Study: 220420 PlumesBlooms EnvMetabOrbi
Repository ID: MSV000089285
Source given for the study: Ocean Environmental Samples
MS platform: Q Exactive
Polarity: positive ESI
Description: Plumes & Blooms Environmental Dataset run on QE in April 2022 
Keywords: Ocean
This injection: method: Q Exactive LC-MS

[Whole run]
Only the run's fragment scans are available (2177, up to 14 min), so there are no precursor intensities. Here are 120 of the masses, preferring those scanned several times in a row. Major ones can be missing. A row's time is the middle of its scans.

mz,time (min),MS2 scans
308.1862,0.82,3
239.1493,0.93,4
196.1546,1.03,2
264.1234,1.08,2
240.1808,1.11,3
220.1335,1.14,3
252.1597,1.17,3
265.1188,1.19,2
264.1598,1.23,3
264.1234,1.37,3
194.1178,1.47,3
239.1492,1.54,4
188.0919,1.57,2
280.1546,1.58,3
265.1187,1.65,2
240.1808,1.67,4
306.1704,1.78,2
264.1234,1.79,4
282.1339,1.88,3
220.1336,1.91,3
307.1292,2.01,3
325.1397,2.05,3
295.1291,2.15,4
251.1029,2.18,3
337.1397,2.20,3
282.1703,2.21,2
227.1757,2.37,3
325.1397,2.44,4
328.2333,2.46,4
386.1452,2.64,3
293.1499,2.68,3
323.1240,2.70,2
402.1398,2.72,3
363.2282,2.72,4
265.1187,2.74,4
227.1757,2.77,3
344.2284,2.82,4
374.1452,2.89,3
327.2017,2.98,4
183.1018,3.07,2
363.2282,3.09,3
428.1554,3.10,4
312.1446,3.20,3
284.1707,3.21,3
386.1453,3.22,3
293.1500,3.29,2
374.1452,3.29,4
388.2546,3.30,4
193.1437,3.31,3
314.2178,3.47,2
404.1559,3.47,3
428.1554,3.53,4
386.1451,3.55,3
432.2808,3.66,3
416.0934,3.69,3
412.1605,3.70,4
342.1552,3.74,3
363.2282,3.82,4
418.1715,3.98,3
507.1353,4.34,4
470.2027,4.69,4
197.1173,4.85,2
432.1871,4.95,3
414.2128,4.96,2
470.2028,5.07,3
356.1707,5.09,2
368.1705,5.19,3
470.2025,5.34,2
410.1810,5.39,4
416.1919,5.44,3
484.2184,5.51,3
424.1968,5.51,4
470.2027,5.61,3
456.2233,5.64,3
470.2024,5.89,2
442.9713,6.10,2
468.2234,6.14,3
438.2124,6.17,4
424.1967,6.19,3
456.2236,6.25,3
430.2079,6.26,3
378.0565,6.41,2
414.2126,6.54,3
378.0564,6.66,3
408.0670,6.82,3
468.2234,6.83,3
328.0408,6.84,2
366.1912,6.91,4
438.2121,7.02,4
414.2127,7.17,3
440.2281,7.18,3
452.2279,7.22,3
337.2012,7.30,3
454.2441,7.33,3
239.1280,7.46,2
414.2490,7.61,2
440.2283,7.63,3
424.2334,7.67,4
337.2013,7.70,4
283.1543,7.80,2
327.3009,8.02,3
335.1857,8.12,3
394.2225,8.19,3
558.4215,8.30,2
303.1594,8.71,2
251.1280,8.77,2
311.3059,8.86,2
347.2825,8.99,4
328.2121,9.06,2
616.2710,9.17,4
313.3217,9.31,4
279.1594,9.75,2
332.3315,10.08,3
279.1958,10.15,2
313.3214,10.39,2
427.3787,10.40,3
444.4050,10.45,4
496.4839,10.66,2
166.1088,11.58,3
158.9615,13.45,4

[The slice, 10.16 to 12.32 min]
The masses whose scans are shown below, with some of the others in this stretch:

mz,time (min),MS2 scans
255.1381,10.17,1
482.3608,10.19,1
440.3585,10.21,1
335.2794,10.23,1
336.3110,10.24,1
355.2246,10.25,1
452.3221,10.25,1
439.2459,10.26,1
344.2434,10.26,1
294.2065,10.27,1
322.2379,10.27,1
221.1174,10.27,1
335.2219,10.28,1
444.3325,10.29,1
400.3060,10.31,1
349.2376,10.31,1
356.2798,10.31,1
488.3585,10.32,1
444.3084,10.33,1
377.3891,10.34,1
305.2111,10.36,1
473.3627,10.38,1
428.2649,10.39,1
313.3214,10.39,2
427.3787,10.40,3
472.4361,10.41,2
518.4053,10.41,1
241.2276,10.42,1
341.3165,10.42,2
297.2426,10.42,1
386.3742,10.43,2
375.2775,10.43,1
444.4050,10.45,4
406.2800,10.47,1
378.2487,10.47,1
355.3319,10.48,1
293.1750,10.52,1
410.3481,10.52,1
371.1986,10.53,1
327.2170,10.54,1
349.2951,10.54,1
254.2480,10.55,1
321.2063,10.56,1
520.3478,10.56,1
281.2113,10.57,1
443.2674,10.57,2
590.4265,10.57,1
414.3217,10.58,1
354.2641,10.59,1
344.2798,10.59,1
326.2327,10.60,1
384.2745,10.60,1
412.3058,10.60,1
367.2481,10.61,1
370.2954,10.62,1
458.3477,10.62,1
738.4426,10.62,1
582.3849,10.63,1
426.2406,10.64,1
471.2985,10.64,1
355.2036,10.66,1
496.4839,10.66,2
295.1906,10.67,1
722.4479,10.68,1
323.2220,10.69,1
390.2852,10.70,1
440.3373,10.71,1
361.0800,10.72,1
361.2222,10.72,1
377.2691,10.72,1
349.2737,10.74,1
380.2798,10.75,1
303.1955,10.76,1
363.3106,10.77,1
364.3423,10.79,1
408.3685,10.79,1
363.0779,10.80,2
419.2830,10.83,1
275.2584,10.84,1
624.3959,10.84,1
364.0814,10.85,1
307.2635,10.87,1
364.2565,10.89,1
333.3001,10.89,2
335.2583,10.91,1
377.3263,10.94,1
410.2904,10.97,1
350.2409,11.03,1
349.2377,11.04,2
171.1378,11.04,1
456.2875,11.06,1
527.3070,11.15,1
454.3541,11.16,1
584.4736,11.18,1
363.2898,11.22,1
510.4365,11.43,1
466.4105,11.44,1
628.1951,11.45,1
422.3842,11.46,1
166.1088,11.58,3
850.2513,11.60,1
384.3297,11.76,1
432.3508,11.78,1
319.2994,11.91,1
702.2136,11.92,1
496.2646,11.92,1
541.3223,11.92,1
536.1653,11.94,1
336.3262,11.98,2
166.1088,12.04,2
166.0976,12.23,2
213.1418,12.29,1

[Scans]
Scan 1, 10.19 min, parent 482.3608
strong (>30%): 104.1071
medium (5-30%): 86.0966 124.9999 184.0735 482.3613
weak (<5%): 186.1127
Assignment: Likely the lipid LPC O-16:0 (C24H52NO6P, [M+H]+). (p = 0.84).
Peak assignments: 482.3613 C24H53NO6P+ (precursor); 186.1127 C9H16NO3+; 184.0735 C5H15NO4P+; 124.9999 C2H6O4P+; 104.1071 C5H14NO+; 86.0966 C5H12N+

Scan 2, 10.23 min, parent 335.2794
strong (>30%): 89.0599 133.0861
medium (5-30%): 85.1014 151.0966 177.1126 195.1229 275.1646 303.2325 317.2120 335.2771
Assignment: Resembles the [M+H]+ spectrum of Tetraethyleneglycol monobutyl ether (CCCCOCCOCCOCCOCCO, m/z 251.1853); the precursor differs by +C6H12. That gives C18H38O5 ([M+H]+). Treat the relationship as a lead only.
Peak assignments: 335.2771 C18H39O5+ (precursor); 195.1229 C8H19O5+; 151.0966 C6H15O4+

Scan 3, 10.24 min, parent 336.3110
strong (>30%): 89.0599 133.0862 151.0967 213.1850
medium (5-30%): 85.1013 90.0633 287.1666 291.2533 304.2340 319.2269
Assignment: [M+NH4]+ of C18H38O4; a weak lead is Triethylene Glycol Monododecyl Ether, CCCCCCCCCCCCOCCOCCOCCO or something close to it. (p = 0.64).
Peak assignments: 291.2533 C16H35O4+; 151.0967 C6H15O4+; 85.1013 C6H13+

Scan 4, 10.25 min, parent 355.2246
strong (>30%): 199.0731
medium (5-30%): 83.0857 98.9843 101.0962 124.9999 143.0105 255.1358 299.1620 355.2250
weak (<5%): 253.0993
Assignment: Likely formula C16H35O6P ([M+H]+, ion C16H36O6P+). (p = 0.99).
Chance of each structure for C16H35O6P [M+H]+: CCCCOCCOP(=O)(OCCCC)OCCOCCCC (in silico): 0.22; none of these: 0.78
Peak assignments: 355.2250 C16H36O6P+ (precursor); 299.1620 C12H28O6P+; 255.1358 C10H24O5P+; 199.0731 C6H16O5P+; 143.0105 C2H8O5P+; 124.9999 C2H6O4P+; 101.0962 C6H13O+; 98.9843 H4O4P+; 83.0857 C6H11+

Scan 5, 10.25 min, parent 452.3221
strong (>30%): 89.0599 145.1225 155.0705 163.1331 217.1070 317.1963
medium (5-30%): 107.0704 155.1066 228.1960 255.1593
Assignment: Ion formula C22H46NO8+; adduct and structure open. (p = 1.00).
Peak assignments: 228.1960 C13H26NO2+; 217.1070 C10H17O5+; 163.1331 C8H19O3+; 155.1066 C9H15O2+; 155.0705 C8H11O3+; 145.1225 C8H17O2+; 107.0704 C4H11O3+; 89.0599 C4H9O2+

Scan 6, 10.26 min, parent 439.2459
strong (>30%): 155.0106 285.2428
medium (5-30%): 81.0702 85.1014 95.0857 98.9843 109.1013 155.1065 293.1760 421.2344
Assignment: Ion formula C20H40O8P+; adduct and structure open. (p = 0.97).
Peak assignments: 421.2344 C20H38O7P+; 293.1760 C17H25O4+; 285.2428 C17H33O3+; 155.1065 C9H15O2+; 155.0106 C3H8O5P+; 109.1013 C8H13+; 98.9843 H4O4P+; 95.0857 C7H11+; 85.1014 C6H13+; 81.0702 C6H9+

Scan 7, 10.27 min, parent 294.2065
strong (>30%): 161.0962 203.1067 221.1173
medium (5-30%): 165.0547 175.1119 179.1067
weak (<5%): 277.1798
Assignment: Ion formula C17H28NO3+; adduct and structure open. (p = 1.00).
Peak assignments: 221.1173 C13H17O3+; 179.1067 C11H15O2+; 175.1119 C12H15O+; 165.0547 C9H9O3+; 161.0962 C11H13O+

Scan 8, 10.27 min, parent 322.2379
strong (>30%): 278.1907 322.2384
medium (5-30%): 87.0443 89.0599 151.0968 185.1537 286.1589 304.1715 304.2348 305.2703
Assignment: Likely formula C19H28O3 ([M+NH4]+, ion C19H32NO3+). Much of the strong signal is not assigned to this ion.

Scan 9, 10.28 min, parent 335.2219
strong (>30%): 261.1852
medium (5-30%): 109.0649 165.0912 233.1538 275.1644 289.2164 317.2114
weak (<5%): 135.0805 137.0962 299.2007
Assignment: Ion formula C20H31O4+; adduct and structure open. (p = 1.00).
Peak assignments: 317.2114 C20H29O3+; 299.2007 C20H27O2+; 289.2164 C19H29O2+; 275.1644 C17H23O3+; 261.1852 C17H25O2+; 233.1538 C15H21O2+; 165.0912 C10H13O2+; 137.0962 C9H13O+; 109.0649 C7H9O+

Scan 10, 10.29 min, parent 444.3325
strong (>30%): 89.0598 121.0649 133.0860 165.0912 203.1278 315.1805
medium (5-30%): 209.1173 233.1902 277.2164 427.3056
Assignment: Likely CC(C)(C)CC(C)(C)c1ccc(OCCOCCOCCOCCOCCO)cc1 (C24H42O6, [M+NH4]+). (p = 0.75). Likely class: Benzene and substituted derivatives.
Chance of each structure for C24H42O6 [M+NH4]+: CC(C)(C)CC(C)(C)c1ccc(OCCOCCOCCOCCOCCO)cc1: 0.75; none of these: 0.25
Peak assignments: 427.3056 C24H43O6+; 315.1805 C16H27O6+ (*c1ccc(OCCOCCOCCOCCOCCO)cc1); 233.1902 C16H25O+ (*CCOc1ccc(C(C)(C)CC(C)(C)C)cc1); 209.1173 C12H17O3+; 203.1278 C10H19O4+; 165.0912 C10H13O2+; 121.0649 C8H9O+

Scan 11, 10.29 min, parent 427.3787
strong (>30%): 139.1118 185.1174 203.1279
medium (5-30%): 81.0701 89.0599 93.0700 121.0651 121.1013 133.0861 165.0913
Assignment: Likely formula C26H50O4 ([M+H]+, ion C26H51O4+). (p = 0.97).
Chance of each structure for C26H50O4 [M+H]+: bis (2ethylhexyl) sebacate, CCCCC(CC)COC(=O)CCCCCCCCC(=O)OCC(CC)CCCC: 0.23; Dioctyl sebacate, CCCCCCCCOC(=O)CCCCCCCCC(=O)OCCCCCCCC: 0.09; 10-O-(2-ethylhexyl) 1-O-octyl decanedioate, CCCCCCCCOC(=O)CCCCCCCCC(=O)OCC(CC)CCCC: 0.05; bis(6-methylheptyl) decanedioate, CC(C)CCCCCOC(=O)CCCCCCCCC(=O)OCCCCCC(C)C: 0.04; none of these: 0.59
Peak assignments: 203.1279 C10H19O4+; 185.1174 C10H17O3+; 165.0913 C10H13O2+; 139.1118 C9H15O+; 121.1013 C9H13+; 121.0651 C8H9O+; 93.0700 C7H9+; 81.0701 C6H9+

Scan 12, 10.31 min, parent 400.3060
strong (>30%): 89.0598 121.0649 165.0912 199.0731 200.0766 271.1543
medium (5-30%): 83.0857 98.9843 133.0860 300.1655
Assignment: [M+NH4]+ of C22H38O5; a weak lead is Triton X-45(n=4), CC(C)(C)CC(C)(C)c1ccc(OCCOCCOCCOCCO)cc1 or something close to it. (p = 0.51).
Chance of each structure for C22H38O5 [M+NH4]+: Triton X-45(n=4), CC(C)(C)CC(C)(C)c1ccc(OCCOCCOCCOCCO)cc1: 0.35; none of these: 0.65
Peak assignments: 271.1543 C14H23O5+; 165.0912 C10H13O2+; 121.0649 C8H9O+; 83.0857 C6H11+

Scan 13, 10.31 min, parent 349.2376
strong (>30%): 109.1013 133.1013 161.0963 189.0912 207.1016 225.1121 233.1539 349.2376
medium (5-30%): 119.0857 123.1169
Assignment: Ion formula C21H33O4+; adduct and structure open. (p = 1.00).
Peak assignments: 349.2376 C21H33O4+ (precursor); 233.1539 C15H21O2+; 225.1121 C12H17O4+; 207.1016 C12H15O3+; 189.0912 C12H13O2+; 161.0963 C11H13O+; 133.1013 C10H13+; 123.1169 C9H15+; 119.0857 C9H11+; 109.1013 C8H13+

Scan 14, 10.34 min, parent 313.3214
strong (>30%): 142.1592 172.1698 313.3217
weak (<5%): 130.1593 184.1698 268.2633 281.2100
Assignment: Likely formula C19H40N2O ([M+H]+, ion C19H41N2O+). (p = 0.98).
Chance of each structure for C19H40N2O [M+H]+: CCCCCCCCNCCC(=O)NCCCCCCCC (in silico): 0.10; none of these: 0.90
Peak assignments: 313.3217 C19H41N2O+ (precursor); 172.1698 C10H22NO+; 142.1592 C9H20N+

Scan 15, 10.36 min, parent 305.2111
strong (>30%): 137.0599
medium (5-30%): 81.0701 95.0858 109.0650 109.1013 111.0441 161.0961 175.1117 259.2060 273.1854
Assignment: Ion formula C19H29O3+; adduct and structure open. (p = 0.98).
Peak assignments: 273.1854 C18H25O2+; 259.2060 C18H27O+; 175.1117 C12H15O+; 161.0961 C11H13O+; 137.0599 C8H9O2+; 111.0441 C6H7O2+; 109.1013 C8H13+; 109.0650 C7H9O+; 95.0858 C7H11+; 81.0701 C6H9+

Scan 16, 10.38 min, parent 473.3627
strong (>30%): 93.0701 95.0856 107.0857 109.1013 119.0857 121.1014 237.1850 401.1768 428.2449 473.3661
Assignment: Ion formula C30H49O4+; adduct and structure open. (p = 1.00).
Peak assignments: 473.3661 C30H49O4+ (precursor); 237.1850 C15H25O2+; 121.1014 C9H13+; 119.0857 C9H11+; 109.1013 C8H13+; 107.0857 C8H11+; 95.0856 C7H11+; 93.0701 C7H9+

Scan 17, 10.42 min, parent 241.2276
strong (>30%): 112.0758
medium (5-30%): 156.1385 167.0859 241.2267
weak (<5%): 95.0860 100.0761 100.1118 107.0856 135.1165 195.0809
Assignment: Ion formula C14H29N2O+; adduct and structure open. (p = 0.99).
Chance of each structure for C14H28N2O [M+H]+: N,N-dibutylpiperidine-1-carboxamide, CCCCN(CCCC)C(=O)N1CCCCC1: 0.30; none of these: 0.70
Peak assignments: 241.2267 C14H29N2O+ (precursor); 156.1385 C9H18NO+; 112.0758 C6H10NO+; 100.0761 C5H10NO+

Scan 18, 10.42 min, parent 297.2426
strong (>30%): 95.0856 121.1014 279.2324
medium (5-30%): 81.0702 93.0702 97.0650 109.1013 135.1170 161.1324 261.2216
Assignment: Ion formula C18H33O3+; adduct and structure open. (p = 1.00).
Peak assignments: 279.2324 C18H31O2+; 261.2216 C18H29O+; 161.1324 C12H17+; 135.1170 C10H15+; 121.1014 C9H13+; 109.1013 C8H13+; 97.0650 C6H9O+; 95.0856 C7H11+; 93.0702 C7H9+; 81.0702 C6H9+

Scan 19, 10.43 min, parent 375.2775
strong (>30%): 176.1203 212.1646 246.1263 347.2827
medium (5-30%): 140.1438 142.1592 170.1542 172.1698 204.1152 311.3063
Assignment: Losses from the precursor: CO to 347.2827. Fragments with one fitting formula: 172.1698 C10H22NO+, 170.1542 C10H20NO+, 142.1592 C9H20N+, 140.1438 C9H18N+. Formula: undetermined. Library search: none.

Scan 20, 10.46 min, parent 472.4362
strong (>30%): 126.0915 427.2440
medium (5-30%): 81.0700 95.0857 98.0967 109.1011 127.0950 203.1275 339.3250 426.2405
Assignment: Fragments with one fitting formula: 126.0915 C7H12NO+, 109.1011 C8H13+, 98.0967 C6H12N+, 95.0857 C7H11+, 81.0700 C6H9+. Formula: undetermined. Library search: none.

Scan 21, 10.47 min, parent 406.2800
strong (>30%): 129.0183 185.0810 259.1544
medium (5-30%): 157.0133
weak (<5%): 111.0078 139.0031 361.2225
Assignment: Likely formula C20H36O7 ([M+NH4]+, ion C20H40NO7+). (p = 0.99). Likely class: Carboxylic acids and derivatives.
Chance of each structure for C20H36O7 [M+NH4]+: CCCCCCOC(=O)C(O)(CC(=O)OCCCC)CC(=O)OCCCC: 0.28; CCCCCCOC(=O)CC(O)(CC(=O)OCCCC)C(=O)OCCCC (in silico): 0.15; tributyl 2-ethoxypropane-1,2,3-tricarboxylate, CCCCOC(=O)CC(CC(=O)OCCCC)(OCC)C(=O)OCCCC: 0.04; none of these: 0.53
Peak assignments: 259.1544 C13H23O5+; 185.0810 C9H13O4+; 157.0133 C6H5O5+; 129.0183 C5H5O4+; 111.0078 C5H3O3+

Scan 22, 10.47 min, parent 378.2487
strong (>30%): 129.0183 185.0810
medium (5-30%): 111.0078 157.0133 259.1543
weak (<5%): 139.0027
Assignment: [M+NH4]+ of Tributyl citrate (C18H32O7); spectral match. CCCCOC(=O)CC(O)(CC(=O)OCCCC)C(=O)OCCCC.
Peak assignments: 259.1543 C13H23O5+; 185.0810 C9H13O4+; 157.0133 C6H5O5+; 129.0183 C5H5O4+; 111.0078 C5H3O3+

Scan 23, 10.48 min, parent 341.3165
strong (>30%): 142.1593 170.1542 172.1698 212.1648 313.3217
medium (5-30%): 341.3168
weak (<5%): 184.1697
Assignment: Ion formula C20H41N2O2+; adduct and structure open. (p = 1.00).
Peak assignments: 341.3168 C20H41N2O2+ (precursor); 313.3217 C19H41N2O+; 212.1648 C12H22NO2+; 184.1697 C11H22NO+; 172.1698 C10H22NO+; 170.1542 C10H20NO+; 142.1593 C9H20N+

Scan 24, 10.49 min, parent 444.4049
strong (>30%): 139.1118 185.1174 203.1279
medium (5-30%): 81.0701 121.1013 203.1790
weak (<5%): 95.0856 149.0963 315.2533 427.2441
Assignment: Elutes with scan 11, and together they fit one molecule, C26H50O4, as [M+H]+ there and [M+NH4]+ here. The ion is then C26H54NO4+.
Chance of each structure for C26H50O4 [M+NH4]+: Dioctyl sebacate, CCCCCCCCOC(=O)CCCCCCCCC(=O)OCCCCCCCC: 0.27; dioctan-3-yl decanedioate, CCCCCC(CC)OC(=O)CCCCCCCCC(=O)OC(CC)CCCCC: 0.06; 10-O-octan-3-yl 1-O-octyl decanedioate, CCCCCCCCOC(=O)CCCCCCCCC(=O)OC(CC)CCCCC: 0.05; bis (2ethylhexyl) sebacate, CCCCC(CC)COC(=O)CCCCCCCCC(=O)OCC(CC)CCCC: 0.05; dioctan-2-yl decanedioate, CCCCCCC(C)OC(=O)CCCCCCCCC(=O)OC(C)CCCCCC: 0.04; none of these: 0.53
Peak assignments: 203.1790 C15H23+; 203.1279 C10H19O4+; 185.1174 C10H17O3+; 139.1118 C9H15O+; 121.1013 C9H13+; 95.0856 C7H11+; 81.0701 C6H9+

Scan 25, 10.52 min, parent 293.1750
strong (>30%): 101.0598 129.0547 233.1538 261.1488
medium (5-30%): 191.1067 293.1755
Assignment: Likely formula C17H24O4 ([M+H]+, ion C17H25O4+). (p = 1.00).
Chance of each structure for C17H24O4 [M+H]+: COC(=O)CCCC(=O)c1cc(C(C)C)c(OC)cc1C: 0.11; methyl 5-(4-ethoxy-2,3,6-trimethylphenyl)-5-oxopentanoate, CCOc1cc(C)c(C(=O)CCCC(=O)OC)c(C)c1C: 0.06; none of these: 0.83
Peak assignments: 293.1755 C17H25O4+ (precursor); 261.1488 C16H21O3+; 233.1538 C15H21O2+; 191.1067 C12H15O2+; 129.0547 C6H9O3+; 101.0598 C5H9O2+

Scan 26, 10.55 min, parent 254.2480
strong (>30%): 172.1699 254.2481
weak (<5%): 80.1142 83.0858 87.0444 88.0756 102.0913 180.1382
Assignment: Ion formula C16H32NO+; adduct and structure open. (p = 1.00).
Peak assignments: 254.2481 C16H32NO+ (precursor); 172.1699 C10H22NO+; 88.0756 C4H10NO+

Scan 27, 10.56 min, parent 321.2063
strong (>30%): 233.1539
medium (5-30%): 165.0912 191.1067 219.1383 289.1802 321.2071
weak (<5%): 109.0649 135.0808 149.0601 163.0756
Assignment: Ion formula C19H29O4+; adduct and structure open. (p = 0.99).
Peak assignments: 321.2071 C19H29O4+ (precursor); 289.1802 C18H25O3+; 233.1539 C15H21O2+; 219.1383 C14H19O2+; 191.1067 C12H15O2+; 165.0912 C10H13O2+; 163.0756 C10H11O2+

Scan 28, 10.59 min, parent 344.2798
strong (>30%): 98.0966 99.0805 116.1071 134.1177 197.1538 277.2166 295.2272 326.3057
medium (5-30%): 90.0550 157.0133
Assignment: Ion formula C19H38NO4+; adduct and structure open. (p = 0.99).
Peak assignments: 295.2272 C18H31O3+; 277.2166 C18H29O2+; 197.1538 C12H21O2+; 99.0805 C6H11O+

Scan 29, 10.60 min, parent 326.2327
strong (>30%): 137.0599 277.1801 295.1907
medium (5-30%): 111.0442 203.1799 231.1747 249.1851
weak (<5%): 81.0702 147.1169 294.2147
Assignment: Ion formula C18H32NO4+; adduct and structure open. (p = 1.00).
Peak assignments: 295.1907 C17H27O4+; 277.1801 C17H25O3+; 249.1851 C16H25O2+; 231.1747 C16H23O+; 203.1799 C15H23+; 147.1169 C11H15+; 137.0599 C8H9O2+; 111.0442 C6H7O2+; 81.0702 C6H9+

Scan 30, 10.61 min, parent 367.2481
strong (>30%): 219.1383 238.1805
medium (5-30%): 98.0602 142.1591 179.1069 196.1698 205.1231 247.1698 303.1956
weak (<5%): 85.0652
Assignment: Likely formula C21H34O5 ([M+H]+, ion C21H35O5+). (p = 0.72).
Peak assignments: 303.1956 C19H27O3+; 247.1698 C16H23O2+; 219.1383 C14H19O2+; 205.1231 C13H17O2+; 179.1069 C11H15O2+

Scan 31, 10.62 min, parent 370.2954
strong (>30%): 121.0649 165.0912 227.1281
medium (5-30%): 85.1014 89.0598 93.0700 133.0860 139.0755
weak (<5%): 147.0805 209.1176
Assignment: Likely formula C21H36O4 ([M+NH4]+, ion C21H40NO4+). (p = 0.99). Likely class: Phenol ethers.
Chance of each structure for C21H36O4 [M+NH4]+: CCCCCCC(C)(C)c1ccc(OCCOCCOCCO)cc1: 0.29; none of these: 0.71
Peak assignments: 227.1281 C12H19O4+; 165.0912 C10H13O2+; 147.0805 C10H11O+; 139.0755 C8H11O2+; 121.0649 C8H9O+; 93.0700 C7H9+; 85.1014 C6H13+

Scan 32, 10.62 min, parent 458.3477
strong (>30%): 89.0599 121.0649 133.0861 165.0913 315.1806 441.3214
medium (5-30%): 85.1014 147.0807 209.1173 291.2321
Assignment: Ion formula C25H48NO6+; adduct and structure open. (p = 1.00).
Peak assignments: 441.3214 C25H45O6+; 315.1806 C16H27O6+; 209.1173 C12H17O3+; 165.0913 C10H13O2+; 147.0807 C10H11O+; 121.0649 C8H9O+; 85.1014 C6H13+

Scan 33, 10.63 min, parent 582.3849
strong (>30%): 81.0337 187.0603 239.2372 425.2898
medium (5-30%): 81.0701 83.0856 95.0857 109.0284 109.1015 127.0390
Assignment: [M+NH4]+ of C28H52O11; a weak lead is CCCCCCCCCCCCCCCC(=O)OC1C(O)C(COC(C)=O)OC(OCC(O)C(O)CO)C1O or something close to it. (p = 0.51). Likely class: Saccharolipids.
Peak assignments: 239.2372 C16H31O+; 187.0603 C8H11O5+; 127.0390 C6H7O3+; 109.1015 C8H13+; 109.0284 C6H5O2+; 95.0857 C7H11+; 83.0856 C6H11+; 81.0701 C6H9+; 81.0337 C5H5O+

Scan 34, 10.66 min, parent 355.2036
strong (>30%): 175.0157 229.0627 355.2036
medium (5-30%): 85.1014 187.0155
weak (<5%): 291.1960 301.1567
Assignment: Likely formula C19H31O4P ([M+H]+, ion C19H32O4P+). (p = 0.92).
Peak assignments: 355.2036 C19H32O4P+ (precursor); 301.1567 C15H26O4P+; 229.0627 C10H14O4P+; 187.0155 C7H8O4P+; 175.0157 C6H8O4P+; 85.1014 C6H13+

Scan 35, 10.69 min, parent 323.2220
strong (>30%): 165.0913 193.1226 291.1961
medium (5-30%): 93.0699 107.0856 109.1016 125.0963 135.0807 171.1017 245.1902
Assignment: Likely formula C19H30O4 ([M+H]+, ion C19H31O4+). (p = 0.96).
Peak assignments: 291.1961 C18H27O3+; 245.1902 C17H25O+; 193.1226 C12H17O2+; 171.1017 C9H15O3+; 165.0913 C10H13O2+; 135.0807 C9H11O+; 125.0963 C8H13O+; 109.1016 C8H13+; 107.0856 C8H11+; 93.0699 C7H9+

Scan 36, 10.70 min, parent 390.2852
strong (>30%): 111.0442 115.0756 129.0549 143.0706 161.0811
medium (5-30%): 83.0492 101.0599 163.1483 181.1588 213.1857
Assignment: Likely formula C20H36O6 ([M+NH4]+, ion C20H40NO6+). (p = 1.00). Likely class: Fatty Acyls.
Peak assignments: 213.1857 C13H25O2+; 181.1588 C12H21O+; 163.1483 C12H19+; 161.0811 C7H13O4+; 143.0706 C7H11O3+; 129.0549 C6H9O3+; 115.0756 C6H11O2+; 111.0442 C6H7O2+; 101.0599 C5H9O2+; 83.0492 C5H7O+

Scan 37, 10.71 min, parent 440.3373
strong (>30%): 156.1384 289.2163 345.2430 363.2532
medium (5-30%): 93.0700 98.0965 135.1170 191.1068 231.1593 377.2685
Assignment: Tentative composition C25H46NO5+. (p = 0.83).
Peak assignments: 377.2685 C23H37O4+; 363.2532 C22H35O4+; 345.2430 C22H33O3+; 231.1593 C12H23O4+; 191.1068 C12H15O2+; 156.1384 C9H18NO+; 135.1170 C10H15+; 93.0700 C7H9+

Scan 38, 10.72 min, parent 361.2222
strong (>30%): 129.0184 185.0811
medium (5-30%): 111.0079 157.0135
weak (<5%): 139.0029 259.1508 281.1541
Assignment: Level 2: Tributyl citrate | C18H32O7 | [M+H]+ | CCCCOC(=O)CC(O)(CC(=O)OCCCC)C(=O)OCCCC.
Peak assignments: 185.0811 C9H13O4+; 157.0135 C6H5O5+; 129.0184 C5H5O4+; 111.0079 C5H3O3+

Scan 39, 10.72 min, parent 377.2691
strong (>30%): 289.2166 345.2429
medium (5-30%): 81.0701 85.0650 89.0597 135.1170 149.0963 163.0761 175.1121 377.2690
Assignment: Likely formula C23H36O4 ([M+H]+, ion C23H37O4+). (p = 0.94).
Peak assignments: 377.2690 C23H37O4+ (precursor); 345.2429 C22H33O3+; 289.2166 C19H29O2+; 175.1121 C12H15O+; 163.0761 C10H11O2+; 149.0963 C10H13O+; 135.1170 C10H15+; 85.0650 C5H9O+; 81.0701 C6H9+

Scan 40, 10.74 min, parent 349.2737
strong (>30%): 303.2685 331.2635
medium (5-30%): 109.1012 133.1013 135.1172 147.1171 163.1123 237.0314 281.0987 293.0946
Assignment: Ion formula C22H37O3+; adduct and structure open. (p = 1.00).
Chance of each structure for C22H36O3 [M+H]+: CC=Cc1oc(CCCCCCCCCCCCC(=O)O)c(C)c1C (in silico): 0.06; CCCC=Cc1oc(CCCCCCCCCCC(=O)O)c(C)c1C: 0.06; none of these: 0.88
Peak assignments: 331.2635 C22H35O2+; 303.2685 C21H35O+; 163.1123 C11H15O+; 147.1171 C11H15+; 135.1172 C10H15+; 133.1013 C10H13+; 109.1012 C8H13+

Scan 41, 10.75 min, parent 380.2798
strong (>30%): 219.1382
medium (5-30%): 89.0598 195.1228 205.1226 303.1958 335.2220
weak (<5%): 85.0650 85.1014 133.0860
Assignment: Ion formula C22H38NO4+; adduct and structure open. (p = 0.98).
Peak assignments: 335.2220 C20H31O4+; 303.1958 C19H27O3+; 219.1382 C14H19O2+; 205.1226 C13H17O2+

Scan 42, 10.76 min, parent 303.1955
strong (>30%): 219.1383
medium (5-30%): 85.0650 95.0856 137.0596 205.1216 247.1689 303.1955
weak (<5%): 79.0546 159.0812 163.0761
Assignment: Ion formula C19H27O3+; adduct and structure open. (p = 1.00).
Peak assignments: 303.1955 C19H27O3+ (precursor); 247.1689 C16H23O2+; 219.1383 C14H19O2+; 163.0761 C10H11O2+; 159.0812 C11H11O+; 137.0596 C8H9O2+; 95.0856 C7H11+; 85.0650 C5H9O+; 79.0546 C6H7+

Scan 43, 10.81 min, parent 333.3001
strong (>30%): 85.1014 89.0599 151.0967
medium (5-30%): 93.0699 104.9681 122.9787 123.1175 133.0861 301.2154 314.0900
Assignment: Likely formula C19H40O4 ([M+H]+, ion C19H41O4+). (p = 0.97).
Chance of each structure for C19H40O4 [M+H]+: 2-[2-(2-tridecoxyethoxy)ethoxy]ethanol, CCCCCCCCCCCCCOCCOCCOCCO: 0.46; none of these: 0.54
Peak assignments: 151.0967 C6H15O4+; 123.1175 C9H15+; 93.0699 C7H9+; 85.1014 C6H13+

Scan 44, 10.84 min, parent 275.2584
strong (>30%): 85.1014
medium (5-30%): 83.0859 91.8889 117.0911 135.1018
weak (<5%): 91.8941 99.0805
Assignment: Likely formula C16H34O3 ([M+H]+, ion C16H35O3+). (p = 0.95).
Peak assignments: 135.1018 C6H15O3+; 117.0911 C6H13O2+; 99.0805 C6H11O+; 85.1014 C6H13+; 83.0859 C6H11+

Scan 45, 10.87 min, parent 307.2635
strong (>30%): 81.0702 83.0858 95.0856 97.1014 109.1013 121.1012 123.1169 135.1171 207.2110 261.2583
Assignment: Likely formula C20H34O2 ([M+H]+, ion C20H35O2+). (p = 0.79).
Peak assignments: 261.2583 C19H33+; 207.2110 C15H27+; 135.1171 C10H15+; 123.1169 C9H15+; 121.1012 C9H13+; 109.1013 C8H13+; 97.1014 C7H13+; 95.0856 C7H11+; 83.0858 C6H11+; 81.0702 C6H9+

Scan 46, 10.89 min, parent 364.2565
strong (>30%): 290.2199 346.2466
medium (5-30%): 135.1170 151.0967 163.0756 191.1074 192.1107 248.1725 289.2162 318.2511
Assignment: Losses from the precursor: H2O to 346.2466, CH2O2 to 318.2511. Fragments with one fitting formula: 151.0967 C6H15O4+, 135.1170 C10H15+. Formula: undetermined. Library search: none.

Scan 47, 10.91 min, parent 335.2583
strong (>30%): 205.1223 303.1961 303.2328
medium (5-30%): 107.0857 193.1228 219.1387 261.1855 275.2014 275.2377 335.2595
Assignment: Ion formula C21H35O3+; adduct and structure open. (p = 0.96).
Peak assignments: 335.2595 C21H35O3+ (precursor); 303.2328 C20H31O2+; 275.2377 C19H31O+; 275.2014 C18H27O2+; 261.1855 C17H25O2+; 219.1387 C14H19O2+; 205.1223 C13H17O2+; 193.1228 C12H17O2+; 107.0857 C8H11+

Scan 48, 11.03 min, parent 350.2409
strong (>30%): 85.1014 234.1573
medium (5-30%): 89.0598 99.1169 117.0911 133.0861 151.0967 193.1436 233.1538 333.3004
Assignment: Ion formula C21H33O4+; adduct and structure open. The selected precursor is its M+1 isotope peak. (p = 0.96)

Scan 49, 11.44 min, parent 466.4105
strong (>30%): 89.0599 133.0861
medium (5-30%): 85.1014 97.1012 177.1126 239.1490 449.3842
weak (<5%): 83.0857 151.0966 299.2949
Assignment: [M+NH4]+ of C25H52O6; a weak lead is CCCCCCCCCCCCCCCOCCOCCOCCOCCOCCO or something close to it. (p = 0.53).
Peak assignments: 449.3842 C25H53O6+; 239.1490 C10H23O6+; 151.0966 C6H15O4+; 97.1012 C7H13+; 85.1014 C6H13+; 83.0857 C6H11+

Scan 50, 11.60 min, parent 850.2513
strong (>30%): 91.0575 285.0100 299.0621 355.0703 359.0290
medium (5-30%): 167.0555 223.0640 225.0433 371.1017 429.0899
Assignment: Likely siloxane background ion. (p = 0.95)

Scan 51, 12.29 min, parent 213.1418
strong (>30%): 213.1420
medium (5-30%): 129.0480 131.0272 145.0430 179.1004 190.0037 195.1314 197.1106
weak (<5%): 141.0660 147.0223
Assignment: Losses from the precursor: H2O to 195.1314. Formula: undetermined. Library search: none.

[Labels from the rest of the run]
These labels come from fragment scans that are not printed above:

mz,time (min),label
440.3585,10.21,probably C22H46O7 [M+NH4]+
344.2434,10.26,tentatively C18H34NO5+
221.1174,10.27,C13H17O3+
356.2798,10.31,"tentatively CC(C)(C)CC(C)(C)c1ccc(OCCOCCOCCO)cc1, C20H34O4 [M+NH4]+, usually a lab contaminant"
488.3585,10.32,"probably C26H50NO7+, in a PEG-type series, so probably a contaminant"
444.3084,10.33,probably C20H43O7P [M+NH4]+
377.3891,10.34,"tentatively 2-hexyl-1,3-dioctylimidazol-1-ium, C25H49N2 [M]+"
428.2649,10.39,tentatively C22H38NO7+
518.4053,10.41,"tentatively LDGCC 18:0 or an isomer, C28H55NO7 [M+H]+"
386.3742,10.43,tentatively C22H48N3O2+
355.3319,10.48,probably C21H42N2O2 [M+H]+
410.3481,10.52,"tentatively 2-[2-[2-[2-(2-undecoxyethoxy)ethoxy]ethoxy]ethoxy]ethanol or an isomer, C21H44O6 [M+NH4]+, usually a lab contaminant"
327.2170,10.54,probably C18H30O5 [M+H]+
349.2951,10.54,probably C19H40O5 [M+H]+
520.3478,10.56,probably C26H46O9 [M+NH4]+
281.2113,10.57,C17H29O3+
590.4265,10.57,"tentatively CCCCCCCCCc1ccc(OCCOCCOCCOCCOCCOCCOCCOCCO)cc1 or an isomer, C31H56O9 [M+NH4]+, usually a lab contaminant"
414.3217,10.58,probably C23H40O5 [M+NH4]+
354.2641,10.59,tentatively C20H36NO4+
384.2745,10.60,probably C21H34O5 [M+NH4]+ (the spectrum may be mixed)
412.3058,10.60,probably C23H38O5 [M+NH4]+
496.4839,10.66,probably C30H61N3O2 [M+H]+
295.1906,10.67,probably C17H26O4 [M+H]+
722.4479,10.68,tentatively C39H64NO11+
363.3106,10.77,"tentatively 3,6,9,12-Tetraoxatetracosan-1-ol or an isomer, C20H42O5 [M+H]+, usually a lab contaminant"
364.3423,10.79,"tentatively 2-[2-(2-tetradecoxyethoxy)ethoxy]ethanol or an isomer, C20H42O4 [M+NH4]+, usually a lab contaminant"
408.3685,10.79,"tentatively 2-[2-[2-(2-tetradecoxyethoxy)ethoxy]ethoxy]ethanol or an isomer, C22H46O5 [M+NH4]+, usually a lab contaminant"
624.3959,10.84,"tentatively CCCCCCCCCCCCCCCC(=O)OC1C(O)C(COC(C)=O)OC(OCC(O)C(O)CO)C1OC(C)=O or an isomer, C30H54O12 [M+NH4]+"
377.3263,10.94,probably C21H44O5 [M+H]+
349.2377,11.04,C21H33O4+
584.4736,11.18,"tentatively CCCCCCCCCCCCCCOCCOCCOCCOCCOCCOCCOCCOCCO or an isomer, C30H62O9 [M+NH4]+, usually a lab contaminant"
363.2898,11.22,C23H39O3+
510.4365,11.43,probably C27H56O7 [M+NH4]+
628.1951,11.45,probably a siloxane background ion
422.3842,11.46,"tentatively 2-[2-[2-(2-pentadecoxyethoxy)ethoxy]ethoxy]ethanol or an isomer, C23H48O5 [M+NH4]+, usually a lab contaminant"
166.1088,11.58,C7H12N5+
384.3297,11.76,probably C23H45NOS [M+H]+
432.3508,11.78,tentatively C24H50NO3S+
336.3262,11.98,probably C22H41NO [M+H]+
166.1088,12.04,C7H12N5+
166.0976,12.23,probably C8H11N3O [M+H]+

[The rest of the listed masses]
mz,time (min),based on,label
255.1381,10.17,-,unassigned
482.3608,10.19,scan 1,"likely LPC O-16:0, C24H52NO6P [M+H]+"
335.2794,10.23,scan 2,probably C18H38O5 [M+H]+
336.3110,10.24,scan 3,"tentatively Triethylene Glycol Monododecyl Ether or an isomer, C18H38O4 [M+NH4]+, usually a lab contaminant"
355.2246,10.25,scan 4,probably C16H35O6P [M+H]+
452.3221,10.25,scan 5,C22H46NO8+
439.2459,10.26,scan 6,C20H40O8P+
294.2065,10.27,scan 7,C17H28NO3+
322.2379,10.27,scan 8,probably C19H28O3 [M+NH4]+ (the spectrum may be mixed)
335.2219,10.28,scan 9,C20H31O4+
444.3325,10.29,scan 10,"likely CC(C)(C)CC(C)(C)c1ccc(OCCOCCOCCOCCOCCO)cc1, C24H42O6 [M+NH4]+, usually a lab contaminant"
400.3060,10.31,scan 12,"tentatively Triton X-45(n=4) or an isomer, C22H38O5 [M+NH4]+, usually a lab contaminant"
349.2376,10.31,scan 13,C21H33O4+
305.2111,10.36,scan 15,C19H29O3+
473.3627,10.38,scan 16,C30H49O4+
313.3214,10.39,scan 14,probably C19H40N2O [M+H]+
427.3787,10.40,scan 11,probably C26H50O4 [M+H]+
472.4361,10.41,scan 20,unassigned
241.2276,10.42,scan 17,C14H29N2O+
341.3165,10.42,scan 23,C20H41N2O2+
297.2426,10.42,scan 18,C18H33O3+
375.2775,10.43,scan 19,unassigned
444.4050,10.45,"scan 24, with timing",probably [M+NH4]+ of the molecule that gives 427.3787 (C26H50O4)
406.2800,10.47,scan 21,probably C20H36O7 [M+NH4]+
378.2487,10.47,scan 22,"putatively Tributyl citrate, C18H32O7 [M+NH4]+, usually a lab contaminant"
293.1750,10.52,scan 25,probably C17H24O4 [M+H]+
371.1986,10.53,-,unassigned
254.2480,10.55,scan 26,C16H32NO+
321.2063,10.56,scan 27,C19H29O4+
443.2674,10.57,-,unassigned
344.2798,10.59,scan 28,C19H38NO4+
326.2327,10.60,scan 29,C18H32NO4+
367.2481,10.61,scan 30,probably C21H34O5 [M+H]+
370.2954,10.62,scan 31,probably C21H36O4 [M+NH4]+
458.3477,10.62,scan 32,C25H48NO6+
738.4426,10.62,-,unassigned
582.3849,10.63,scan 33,"tentatively CCCCCCCCCCCCCCCC(=O)OC1C(O)C(COC(C)=O)OC(OCC(O)C(O)CO)C1O or an isomer, C28H52O11 [M+NH4]+"
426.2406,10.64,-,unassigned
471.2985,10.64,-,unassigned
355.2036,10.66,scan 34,probably C19H31O4P [M+H]+
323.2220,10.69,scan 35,probably C19H30O4 [M+H]+
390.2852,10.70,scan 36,probably C20H36O6 [M+NH4]+
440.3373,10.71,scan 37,tentatively C25H46NO5+
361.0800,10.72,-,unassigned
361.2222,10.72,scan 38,"putatively Tributyl citrate, C18H32O7 [M+H]+, usually a lab contaminant"
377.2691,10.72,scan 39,probably C23H36O4 [M+H]+
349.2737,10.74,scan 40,C22H37O3+
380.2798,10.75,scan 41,C22H38NO4+
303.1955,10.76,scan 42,C19H27O3+
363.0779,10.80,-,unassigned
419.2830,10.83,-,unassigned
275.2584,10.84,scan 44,probably C16H34O3 [M+H]+
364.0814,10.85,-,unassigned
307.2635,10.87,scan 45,probably C20H34O2 [M+H]+
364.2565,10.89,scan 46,unassigned
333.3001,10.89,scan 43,probably C19H40O4 [M+H]+
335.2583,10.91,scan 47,C21H35O3+
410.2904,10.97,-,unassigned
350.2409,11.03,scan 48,perhaps an isotope peak of C21H33O4+
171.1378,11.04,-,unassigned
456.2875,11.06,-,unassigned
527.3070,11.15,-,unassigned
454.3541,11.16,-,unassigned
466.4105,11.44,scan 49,"tentatively CCCCCCCCCCCCCCCOCCOCCOCCOCCOCCO or an isomer, C25H52O6 [M+NH4]+, usually a lab contaminant"
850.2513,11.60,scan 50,probably a siloxane background ion
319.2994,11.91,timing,probably [M+H-NH3]+ of the molecule that gives 336.3262 (C22H41NO)
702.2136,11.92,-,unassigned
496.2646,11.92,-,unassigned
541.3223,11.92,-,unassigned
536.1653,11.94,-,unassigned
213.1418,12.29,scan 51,unassigned

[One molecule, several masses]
- At 10.40 min, 2 masses probably come from one molecule, C26H50O4: 427.3787 [M+H]+ and 444.4050 [M+NH4]+.
- At 11.98 min, 2 masses probably come from one molecule, C22H41NO: 336.3262 [M+H]+ and 319.2994 [M+H-NH3]+.